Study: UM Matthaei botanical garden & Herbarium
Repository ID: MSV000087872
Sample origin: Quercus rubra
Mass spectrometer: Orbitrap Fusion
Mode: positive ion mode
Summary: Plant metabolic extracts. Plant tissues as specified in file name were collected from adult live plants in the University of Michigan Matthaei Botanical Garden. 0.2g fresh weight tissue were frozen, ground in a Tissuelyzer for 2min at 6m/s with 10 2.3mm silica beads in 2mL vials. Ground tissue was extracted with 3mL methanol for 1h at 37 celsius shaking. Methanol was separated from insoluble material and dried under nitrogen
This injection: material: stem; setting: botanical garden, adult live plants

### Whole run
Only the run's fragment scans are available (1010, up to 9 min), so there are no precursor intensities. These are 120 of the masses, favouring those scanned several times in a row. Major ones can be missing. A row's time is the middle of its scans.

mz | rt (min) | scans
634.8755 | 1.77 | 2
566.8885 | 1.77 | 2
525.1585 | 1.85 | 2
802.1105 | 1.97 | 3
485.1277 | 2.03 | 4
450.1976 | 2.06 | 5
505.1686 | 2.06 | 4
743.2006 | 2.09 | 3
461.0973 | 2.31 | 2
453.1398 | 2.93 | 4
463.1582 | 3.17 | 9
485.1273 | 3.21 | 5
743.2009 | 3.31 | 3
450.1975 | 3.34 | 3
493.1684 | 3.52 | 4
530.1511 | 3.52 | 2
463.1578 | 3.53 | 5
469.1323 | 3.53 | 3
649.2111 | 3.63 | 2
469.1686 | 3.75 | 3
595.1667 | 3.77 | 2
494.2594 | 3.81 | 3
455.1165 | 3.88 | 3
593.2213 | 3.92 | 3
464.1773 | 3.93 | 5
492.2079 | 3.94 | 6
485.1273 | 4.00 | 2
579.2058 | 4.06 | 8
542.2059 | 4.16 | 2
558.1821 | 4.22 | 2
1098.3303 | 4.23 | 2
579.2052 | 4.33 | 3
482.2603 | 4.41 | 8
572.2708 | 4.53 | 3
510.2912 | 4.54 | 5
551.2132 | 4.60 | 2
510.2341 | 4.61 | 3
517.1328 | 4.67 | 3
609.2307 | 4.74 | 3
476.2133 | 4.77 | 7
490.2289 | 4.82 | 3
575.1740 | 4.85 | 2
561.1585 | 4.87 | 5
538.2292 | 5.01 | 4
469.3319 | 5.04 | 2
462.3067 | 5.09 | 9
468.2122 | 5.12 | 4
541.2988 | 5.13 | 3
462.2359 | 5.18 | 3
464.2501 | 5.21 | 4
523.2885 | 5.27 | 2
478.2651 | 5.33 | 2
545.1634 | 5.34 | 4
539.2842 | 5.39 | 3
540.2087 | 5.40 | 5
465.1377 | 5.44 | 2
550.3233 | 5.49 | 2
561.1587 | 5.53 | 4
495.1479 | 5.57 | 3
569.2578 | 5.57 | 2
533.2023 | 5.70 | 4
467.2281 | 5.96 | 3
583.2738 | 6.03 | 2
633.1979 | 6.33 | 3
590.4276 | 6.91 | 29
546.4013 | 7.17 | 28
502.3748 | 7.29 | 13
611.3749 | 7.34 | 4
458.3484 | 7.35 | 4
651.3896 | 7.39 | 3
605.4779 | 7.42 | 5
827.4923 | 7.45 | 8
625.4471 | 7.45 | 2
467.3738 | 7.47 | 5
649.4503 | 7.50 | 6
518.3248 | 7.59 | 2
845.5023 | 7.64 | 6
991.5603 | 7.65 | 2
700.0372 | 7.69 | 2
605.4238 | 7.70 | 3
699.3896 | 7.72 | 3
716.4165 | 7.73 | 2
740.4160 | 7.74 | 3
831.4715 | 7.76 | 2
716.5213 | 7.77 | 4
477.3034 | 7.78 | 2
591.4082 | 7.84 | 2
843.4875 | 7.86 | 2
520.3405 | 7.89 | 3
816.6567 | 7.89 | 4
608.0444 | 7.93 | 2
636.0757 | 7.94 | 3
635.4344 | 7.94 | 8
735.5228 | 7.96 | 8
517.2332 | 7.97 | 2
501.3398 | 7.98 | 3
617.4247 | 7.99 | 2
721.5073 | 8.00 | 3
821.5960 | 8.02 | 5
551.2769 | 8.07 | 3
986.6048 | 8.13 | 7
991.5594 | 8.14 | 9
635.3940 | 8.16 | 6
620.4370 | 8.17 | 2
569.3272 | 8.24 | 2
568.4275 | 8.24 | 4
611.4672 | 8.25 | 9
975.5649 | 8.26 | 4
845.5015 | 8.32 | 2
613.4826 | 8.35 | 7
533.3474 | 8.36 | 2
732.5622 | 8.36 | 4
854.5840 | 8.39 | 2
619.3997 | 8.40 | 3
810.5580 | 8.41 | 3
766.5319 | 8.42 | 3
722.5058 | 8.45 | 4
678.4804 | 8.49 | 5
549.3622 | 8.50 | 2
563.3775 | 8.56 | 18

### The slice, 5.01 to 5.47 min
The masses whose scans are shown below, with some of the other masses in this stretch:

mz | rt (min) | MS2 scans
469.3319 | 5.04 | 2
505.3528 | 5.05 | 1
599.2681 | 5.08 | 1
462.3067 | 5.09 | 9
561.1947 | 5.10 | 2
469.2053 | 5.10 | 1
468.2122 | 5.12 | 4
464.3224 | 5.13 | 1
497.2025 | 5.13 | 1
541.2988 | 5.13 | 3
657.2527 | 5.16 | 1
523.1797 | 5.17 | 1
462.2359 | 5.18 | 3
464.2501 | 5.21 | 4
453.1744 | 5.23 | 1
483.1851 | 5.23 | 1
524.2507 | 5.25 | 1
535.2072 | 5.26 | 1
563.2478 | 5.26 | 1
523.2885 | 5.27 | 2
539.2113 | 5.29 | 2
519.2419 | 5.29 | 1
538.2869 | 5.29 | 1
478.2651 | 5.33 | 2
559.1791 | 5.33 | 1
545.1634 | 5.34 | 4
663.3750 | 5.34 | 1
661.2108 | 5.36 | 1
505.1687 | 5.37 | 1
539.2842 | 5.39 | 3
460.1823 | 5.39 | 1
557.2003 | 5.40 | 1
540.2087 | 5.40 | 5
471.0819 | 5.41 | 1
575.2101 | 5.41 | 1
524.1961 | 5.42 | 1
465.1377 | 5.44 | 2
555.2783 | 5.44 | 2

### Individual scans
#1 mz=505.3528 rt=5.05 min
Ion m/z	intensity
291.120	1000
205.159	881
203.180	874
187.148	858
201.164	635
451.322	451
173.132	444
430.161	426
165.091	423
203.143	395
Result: Fragments: 205.159 C14H21O+, 203.180 C15H23+. C30H49O6+; most likely C30H48O6 as [M+H]+. No structure assigned. Confidence 0.96.

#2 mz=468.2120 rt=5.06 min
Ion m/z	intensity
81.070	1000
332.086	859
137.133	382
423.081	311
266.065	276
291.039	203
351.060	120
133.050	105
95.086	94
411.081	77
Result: Tentative formulas, best first: C21H36NNaO7P+, score 0.15. Low-mass fragments fit 137.133 C10H17+, 95.086 C7H11+, 81.070 C6H9+.

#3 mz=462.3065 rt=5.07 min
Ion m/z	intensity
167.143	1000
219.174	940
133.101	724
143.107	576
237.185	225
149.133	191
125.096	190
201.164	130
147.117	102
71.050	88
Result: C23H44NO8+; most likely C23H40O8 as [M+NH4]+. No structure assigned. Confidence 0.81.

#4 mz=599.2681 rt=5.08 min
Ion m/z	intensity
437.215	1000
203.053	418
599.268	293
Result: Assigned product ions: 437.215 C21H34NaO8+, 203.053 C6H12NaO6+. Ion formula probably C27H44NaO13+. Confidence 0.90.
Structure candidates for C27H44O13 [M+Na]+, most likely first:
  Atractyloside I, CC1=C(OC2OC(CO)C(O)C(O)C2O)C(=O)CC2(C)CCC(C(C)(C)OC3OC(CO)C(O)C(O)C3O)CC12 (0.28)
  other (0.72)

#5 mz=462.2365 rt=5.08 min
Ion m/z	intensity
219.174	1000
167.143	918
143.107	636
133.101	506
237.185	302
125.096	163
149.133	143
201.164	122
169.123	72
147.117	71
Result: Low-mass fragments fit 169.123 C10H17O2+, 149.133 C11H17+, 147.117 C11H15+, 133.101 C10H13+, 125.096 C8H13O+.

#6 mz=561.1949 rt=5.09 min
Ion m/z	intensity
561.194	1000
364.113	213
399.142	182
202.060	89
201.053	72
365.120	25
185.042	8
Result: Peaks explained: 399.142 C20H24NaO7+, 365.120 C16H22NaO8+, 201.053 C10H10NaO3+. C26H34NaO12+; most likely C26H34O12 as [M+Na]+. No structure assigned. Confidence 0.98. Class: Lignan glycosides.
Structure candidates for C26H34O12 [M+Na]+, most likely first:
  Citrusin A, COc1cc(C=CCO)ccc1OC(CO)C(O)c1ccc(OC2OC(CO)C(O)C(O)C2O)c(OC)c1 (0.17)
  other (0.83)

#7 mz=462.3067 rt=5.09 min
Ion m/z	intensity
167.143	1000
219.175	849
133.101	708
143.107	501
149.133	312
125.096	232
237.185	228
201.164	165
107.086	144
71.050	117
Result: Fragment formulas: 219.175 C15H23O+, 167.143 C11H19O+, 149.133 C11H17+, 143.107 C8H15O2+, 133.101 C10H13+, 125.096 C8H13O+. C23H44NO8+; most likely C23H40O8 as [M+NH4]+. No structure assigned. Confidence 0.81.

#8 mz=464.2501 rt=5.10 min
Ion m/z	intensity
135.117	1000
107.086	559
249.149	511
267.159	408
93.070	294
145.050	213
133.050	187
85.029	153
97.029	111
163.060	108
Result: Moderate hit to [(1S,5R)-6,6-Dimethylbicyclo[3.1.1]hept-2-en-2-yl]methyl 6-O-alpha-L-arabinopyranosyl-beta-D-glucopyranoside, CC1(C)C2CC=C(COC3OC(COC4OCC(O)C(O)C4O)C(O)C(O)C3O)C1C2; C21H34O10 as [M+NH4]+. The formula is firmer than the structure. (Lipids and lipid-like molecules / Prenol lipids)

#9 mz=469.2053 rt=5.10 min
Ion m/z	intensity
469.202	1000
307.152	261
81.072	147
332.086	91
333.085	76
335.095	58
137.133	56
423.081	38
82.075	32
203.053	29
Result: Losses from the precursor: C6H10O5 to 307.152. Low-mass fragments fit 137.133 C10H17+.

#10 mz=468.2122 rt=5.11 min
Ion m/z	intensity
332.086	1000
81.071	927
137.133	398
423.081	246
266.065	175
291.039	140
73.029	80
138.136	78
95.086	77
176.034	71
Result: Tentative formulas, best first: C21H36NNaO7P+, score 0.15. Low-mass fragments fit 137.133 C10H17+, 95.086 C7H11+, 81.071 C6H9+, 73.029 C3H5O2+.

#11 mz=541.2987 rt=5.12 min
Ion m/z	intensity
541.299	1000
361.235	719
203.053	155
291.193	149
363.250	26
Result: Ion formula C26H46NaO10+; adduct and structure open. Another ion of the same compound would help confirm this. Confidence 0.95.

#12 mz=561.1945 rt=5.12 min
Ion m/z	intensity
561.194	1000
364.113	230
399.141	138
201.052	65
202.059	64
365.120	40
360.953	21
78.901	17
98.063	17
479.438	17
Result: Fragments: 399.141 C20H24NaO7+, 365.120 C16H22NaO8+, 201.052 C10H10NaO3+. C26H34NaO12+; most likely C26H34O12 as [M+Na]+. No structure assigned. Confidence 0.96. Class: Lignan glycosides.
Structure candidates for C26H34O12 [M+Na]+, most likely first:
  Citrusin A, COc1cc(C=CCO)ccc1OC(CO)C(O)c1ccc(OC2OC(CO)C(O)C(O)C2O)c(OC)c1 (0.17)
  other (0.83)

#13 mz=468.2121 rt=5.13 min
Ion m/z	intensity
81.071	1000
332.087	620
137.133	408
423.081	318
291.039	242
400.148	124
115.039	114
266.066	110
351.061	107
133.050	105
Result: Tentative formulas, best first: C25H30N3O6+, score 0.16; C21H36NNaO7P+, score 0.12. Losses from the precursor: C5H8 to 400.148. Low-mass fragments fit 137.133 C10H17+, 115.039 C5H7O3+, 81.071 C6H9+.

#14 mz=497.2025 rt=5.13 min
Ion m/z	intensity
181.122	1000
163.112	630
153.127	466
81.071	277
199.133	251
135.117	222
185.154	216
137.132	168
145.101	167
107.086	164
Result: Ion formula probably C24H33O11+. This scan alone may not settle the call. Confidence 0.81.

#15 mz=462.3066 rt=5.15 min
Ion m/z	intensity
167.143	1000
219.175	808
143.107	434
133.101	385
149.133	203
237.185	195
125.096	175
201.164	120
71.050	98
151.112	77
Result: Assigned ions: 219.175 C15H23O+, 167.143 C11H19O+. C23H44NO8+; most likely C23H40O8 as [M+NH4]+. No structure assigned. Confidence 0.81.

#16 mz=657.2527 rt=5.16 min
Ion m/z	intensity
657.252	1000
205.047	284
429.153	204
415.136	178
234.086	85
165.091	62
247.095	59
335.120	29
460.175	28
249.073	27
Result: C32H42NaO13+; most likely C32H42O13 as [M+Na]+. No structure assigned. Confidence 0.87.
Structure candidates for C32H42O13 [M+Na]+, most likely first:
  COc1cc(C(O)C(CO)Oc2c(OC)cc(C(O)C(CO)Oc3c(OC)cc(CCCO)cc3OC)cc2OC)ccc1O (in silico) (0.13)
  other (0.87)

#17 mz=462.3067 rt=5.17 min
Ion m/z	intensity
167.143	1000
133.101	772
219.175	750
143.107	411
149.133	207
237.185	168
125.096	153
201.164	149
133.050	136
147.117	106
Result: C23H44NO8+; most likely C23H40O8 as [M+NH4]+. No structure assigned. Confidence 0.80.

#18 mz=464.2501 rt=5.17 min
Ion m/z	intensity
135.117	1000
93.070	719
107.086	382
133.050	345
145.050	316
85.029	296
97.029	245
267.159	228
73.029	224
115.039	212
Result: Peaks explained: 135.117 C10H15+, 133.050 C5H9O4+, 107.086 C8H11+, 93.070 C7H9+. C21H38NO10+; most likely C21H34O10 as [M+NH4]+. No structure assigned. Confidence 0.97. Class: Prenol lipids.
Structure candidates for C21H34O10 [M+NH4]+, most likely first:
  CC1(C)C2CC=C(COC3OC(COC4OCC(O)(CO)C4O)C(O)C(O)C3O)C1C2 (0.07)
  CC1(C)C2CC=C(COC3OC(COC4OC(CO)C(O)C4O)C(O)C(O)C3O)C1C2 (0.06)
  CC1(C)C2C=C(COC3OC(COC4OCC(O)(CO)C4O)C(O)C(O)C3O)CC1C2 (0.06)
  CC1(C)C2CC=C(COC3OC(COC4OCC(O)C(O)C4O)C(O)C(O)C3O)C1C2 (0.05)
  other (0.76)

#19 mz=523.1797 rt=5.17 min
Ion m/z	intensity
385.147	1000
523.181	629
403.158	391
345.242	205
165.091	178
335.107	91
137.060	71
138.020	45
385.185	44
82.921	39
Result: Ion formula probably C23H32NaO12+. This scan alone may not settle the call. Confidence 0.72.

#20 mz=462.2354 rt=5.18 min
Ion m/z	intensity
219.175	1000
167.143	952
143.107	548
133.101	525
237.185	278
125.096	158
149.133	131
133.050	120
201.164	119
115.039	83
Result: C21H36NO10+; most likely C21H32O10 as [M+NH4]+. No structure assigned. This scan alone may not settle the call. Confidence 0.90.

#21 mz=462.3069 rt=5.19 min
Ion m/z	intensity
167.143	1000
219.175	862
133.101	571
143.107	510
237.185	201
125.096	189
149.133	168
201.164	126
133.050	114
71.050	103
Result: C23H44NO8+; most likely C23H40O8 as [M+NH4]+. No structure assigned. Confidence 0.81.

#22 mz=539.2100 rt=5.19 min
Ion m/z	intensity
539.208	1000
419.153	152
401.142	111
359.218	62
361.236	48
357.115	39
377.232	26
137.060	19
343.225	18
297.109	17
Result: Tentative formulas, best first: C24H36NaO12+, score 0.62. Top candidate: [M+Na]+ of C24H36O12. If C24H36NaO12+: fragments: 419.153 C16H28NaO11+, 401.142 C16H26NaO10+, 359.218 C20H32NaO4+.

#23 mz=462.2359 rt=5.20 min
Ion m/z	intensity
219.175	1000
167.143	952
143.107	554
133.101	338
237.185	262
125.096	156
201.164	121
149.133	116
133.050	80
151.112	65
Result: C21H36NO10+; most likely C21H32O10 as [M+NH4]+. No structure assigned. This scan alone may not settle the call. Confidence 0.89.

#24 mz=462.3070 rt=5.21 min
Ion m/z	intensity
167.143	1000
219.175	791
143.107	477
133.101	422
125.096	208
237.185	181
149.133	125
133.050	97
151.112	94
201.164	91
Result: C23H44NO8+; most likely C23H40O8 as [M+NH4]+. No structure assigned. Confidence 0.81.

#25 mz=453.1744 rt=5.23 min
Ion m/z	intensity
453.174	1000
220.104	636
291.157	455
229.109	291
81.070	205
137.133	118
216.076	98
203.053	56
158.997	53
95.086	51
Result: Ion formula probably C20H30NaO10+. This scan alone may not settle the call.

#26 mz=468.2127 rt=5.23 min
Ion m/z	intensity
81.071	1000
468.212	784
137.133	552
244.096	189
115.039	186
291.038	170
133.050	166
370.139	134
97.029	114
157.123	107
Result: Tentative formulas, best first: C25H30N3O6+, score 0.62. Top candidate: [M+H]+ of C25H29N3O6. If C25H30N3O6+: assigned ions: 137.133 C10H17+, 115.039 C5H7O3+, 81.071 C6H9+.

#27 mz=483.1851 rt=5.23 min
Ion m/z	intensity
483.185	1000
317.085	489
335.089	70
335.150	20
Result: Ion formula probably C21H32NaO11+. This scan alone may not settle the call. Confidence 0.70.

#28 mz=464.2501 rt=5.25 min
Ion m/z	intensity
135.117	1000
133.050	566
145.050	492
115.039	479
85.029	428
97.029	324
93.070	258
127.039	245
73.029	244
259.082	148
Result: C21H38NO10+; most likely C21H34O10 as [M+NH4]+. No structure assigned. Confidence 0.98. Class: Prenol lipids.
Structure candidates for C21H34O10 [M+NH4]+, most likely first:
  CC1(C)C2CC=C(COC3OC(COC4OCC(O)(CO)C4O)C(O)C(O)C3O)C1C2 (0.07)
  CC1(C)C2CC=C(COC3OC(COC4OC(CO)C(O)C4O)C(O)C(O)C3O)C1C2 (0.06)
  CC1(C)C2C=C(COC3OC(COC4OCC(O)(CO)C4O)C(O)C(O)C3O)CC1C2 (0.06)
  CC1(C)C2CC=C(COC3OC(COC4OCC(O)C(O)C4O)C(O)C(O)C3O)C1C2 (0.05)
  other (0.76)

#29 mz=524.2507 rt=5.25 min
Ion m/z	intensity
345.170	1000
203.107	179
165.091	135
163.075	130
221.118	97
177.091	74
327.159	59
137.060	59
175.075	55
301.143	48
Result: C26H38NO10+; most likely C26H34O10 as [M+NH4]+. No structure assigned. Confidence 0.99. Class: 2-arylbenzofuran flavonoids.

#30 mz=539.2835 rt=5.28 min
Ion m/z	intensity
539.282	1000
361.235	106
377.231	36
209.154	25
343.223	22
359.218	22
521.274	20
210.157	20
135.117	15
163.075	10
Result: Ion formula probably C26H44NaO10+. Confidence 0.77.

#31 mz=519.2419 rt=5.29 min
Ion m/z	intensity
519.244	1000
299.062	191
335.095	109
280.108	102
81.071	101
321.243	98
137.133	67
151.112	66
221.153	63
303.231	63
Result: Low-mass fragments fit 137.133 C10H17+, 81.071 C6H9+.

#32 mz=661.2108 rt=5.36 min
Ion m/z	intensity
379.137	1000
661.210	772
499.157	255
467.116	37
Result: Ion formula probably C30H38NaO15+. Confidence 0.84.

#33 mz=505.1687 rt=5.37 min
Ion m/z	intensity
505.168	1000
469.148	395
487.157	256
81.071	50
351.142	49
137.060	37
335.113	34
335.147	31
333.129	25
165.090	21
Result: Ion formula probably C23H30NaO11+. Confidence 0.65.

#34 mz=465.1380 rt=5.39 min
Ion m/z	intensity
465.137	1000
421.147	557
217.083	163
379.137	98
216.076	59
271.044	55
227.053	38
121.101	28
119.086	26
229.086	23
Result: Assigned product ions: 421.147 C19H26NaO9+, 379.137 C17H24NaO8+, 271.044 C9H12NaO8+, 227.053 C8H12NaO6+, 217.083 C11H14NaO3+, 121.101 C9H13+. C20H26NaO11+; most likely C20H26O11 as [M+Na]+. No structure assigned. Confidence 0.95.
Structure candidates for C20H26O11 [M+Na]+, most likely first:
  CC=Cc1cc(OC)c(OC2OC(COC(=O)CC(=O)O)C(O)C(O)C2O)c(OC)c1 (in silico) (0.18)
  other (0.82)

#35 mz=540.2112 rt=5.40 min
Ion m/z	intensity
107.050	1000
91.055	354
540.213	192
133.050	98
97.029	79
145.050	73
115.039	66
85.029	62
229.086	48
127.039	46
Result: C25H34NO12+; most likely C25H30O12 as [M+NH4]+. No structure assigned. Confidence 0.97.

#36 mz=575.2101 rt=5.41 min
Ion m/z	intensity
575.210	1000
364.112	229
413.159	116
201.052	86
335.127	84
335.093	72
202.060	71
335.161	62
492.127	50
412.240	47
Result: Ion formula probably C27H36NaO12+. Confidence 0.82.

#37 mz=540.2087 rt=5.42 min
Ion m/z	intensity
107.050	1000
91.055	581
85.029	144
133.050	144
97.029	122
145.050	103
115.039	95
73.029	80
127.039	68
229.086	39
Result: Assigned ions: 107.050 C7H7O+, 91.055 C7H7+, 85.029 C4H5O2+. C25H34NO12+; most likely C25H30O12 as [M+NH4]+. No structure assigned. Confidence 0.99.

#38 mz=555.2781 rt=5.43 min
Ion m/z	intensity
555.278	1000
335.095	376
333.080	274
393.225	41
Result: Ion formula C26H44NaO11+; adduct and structure open. Confidence 0.97. Class: Prenol lipids.

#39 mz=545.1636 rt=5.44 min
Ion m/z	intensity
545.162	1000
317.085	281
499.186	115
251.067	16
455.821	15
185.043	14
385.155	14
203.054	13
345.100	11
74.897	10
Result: Elutes with scan 35, and together they fit one molecule, C25H30O12, as [M+NH4]+ there and [M+Na]+ here. So this ion is probably C25H30NaO12+.

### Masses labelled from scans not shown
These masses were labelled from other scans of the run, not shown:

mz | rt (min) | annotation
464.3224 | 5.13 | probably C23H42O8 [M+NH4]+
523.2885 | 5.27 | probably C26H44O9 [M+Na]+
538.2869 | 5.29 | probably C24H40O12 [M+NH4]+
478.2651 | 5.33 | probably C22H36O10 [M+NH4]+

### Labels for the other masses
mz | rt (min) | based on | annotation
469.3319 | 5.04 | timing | probably [M+H-2H2O]+ of the molecule that gives 505.3528 (C30H48O6)
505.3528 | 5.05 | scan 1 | probably C30H48O6 [M+H]+
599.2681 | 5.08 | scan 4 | tentatively C27H44NaO13+
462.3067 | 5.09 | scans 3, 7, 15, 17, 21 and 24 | probably C23H40O8 [M+NH4]+
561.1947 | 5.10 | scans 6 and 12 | probably C26H34O12 [M+Na]+
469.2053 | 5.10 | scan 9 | no label
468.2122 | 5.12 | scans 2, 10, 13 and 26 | no label
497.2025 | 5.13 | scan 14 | tentatively C24H33O11+
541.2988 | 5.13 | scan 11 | probably C26H46NaO10+
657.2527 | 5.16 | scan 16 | probably C32H42O13 [M+Na]+
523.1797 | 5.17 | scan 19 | tentatively C23H32NaO12+
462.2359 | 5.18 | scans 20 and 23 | probably C21H32O10 [M+NH4]+
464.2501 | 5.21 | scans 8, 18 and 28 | tentatively [(1S,5R)-6,6-Dimethylbicyclo[3.1.1]hept-2-en-2-yl]methyl 6-O-alpha-L-arabinopyranosyl-beta-D-glucopyranoside or an isomer, C21H34O10 [M+NH4]+
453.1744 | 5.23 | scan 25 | tentatively C20H30NaO10+
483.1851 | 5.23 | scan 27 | tentatively C21H32NaO11+
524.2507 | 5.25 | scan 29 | probably C26H34O10 [M+NH4]+
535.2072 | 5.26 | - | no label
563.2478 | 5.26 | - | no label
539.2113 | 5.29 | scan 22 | no label
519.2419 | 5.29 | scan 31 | no label
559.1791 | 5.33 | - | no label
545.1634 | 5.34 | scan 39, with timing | probably [M+Na]+ of the molecule that gives 540.2087 (C25H30O12)
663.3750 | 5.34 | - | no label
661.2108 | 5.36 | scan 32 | tentatively C30H38NaO15+
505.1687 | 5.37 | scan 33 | tentatively C23H30NaO11+
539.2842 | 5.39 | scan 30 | tentatively C26H44NaO10+
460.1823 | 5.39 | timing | probably [M+NH4]+ of the molecule that gives 465.1377 (C20H26O11)
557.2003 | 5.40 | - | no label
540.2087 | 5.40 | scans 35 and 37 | probably C25H30O12 [M+NH4]+
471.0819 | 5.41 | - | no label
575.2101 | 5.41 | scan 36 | tentatively C27H36NaO12+
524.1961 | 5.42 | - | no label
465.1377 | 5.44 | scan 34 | probably C20H26O11 [M+Na]+
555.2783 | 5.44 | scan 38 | C26H44NaO11+

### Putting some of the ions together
- At 5.05 min, 2 masses probably come from one molecule, C30H48O6: 505.3528 [M+H]+ and 469.3319 [M+H-2H2O]+.
- At 5.40 min, 2 masses probably come from one molecule, C25H30O12: 540.2087 [M+NH4]+ and 545.1634 [M+Na]+.
- At 5.44 min, 2 masses probably come from one molecule, C20H26O11: 465.1377 [M+Na]+ and 460.1823 [M+NH4]+.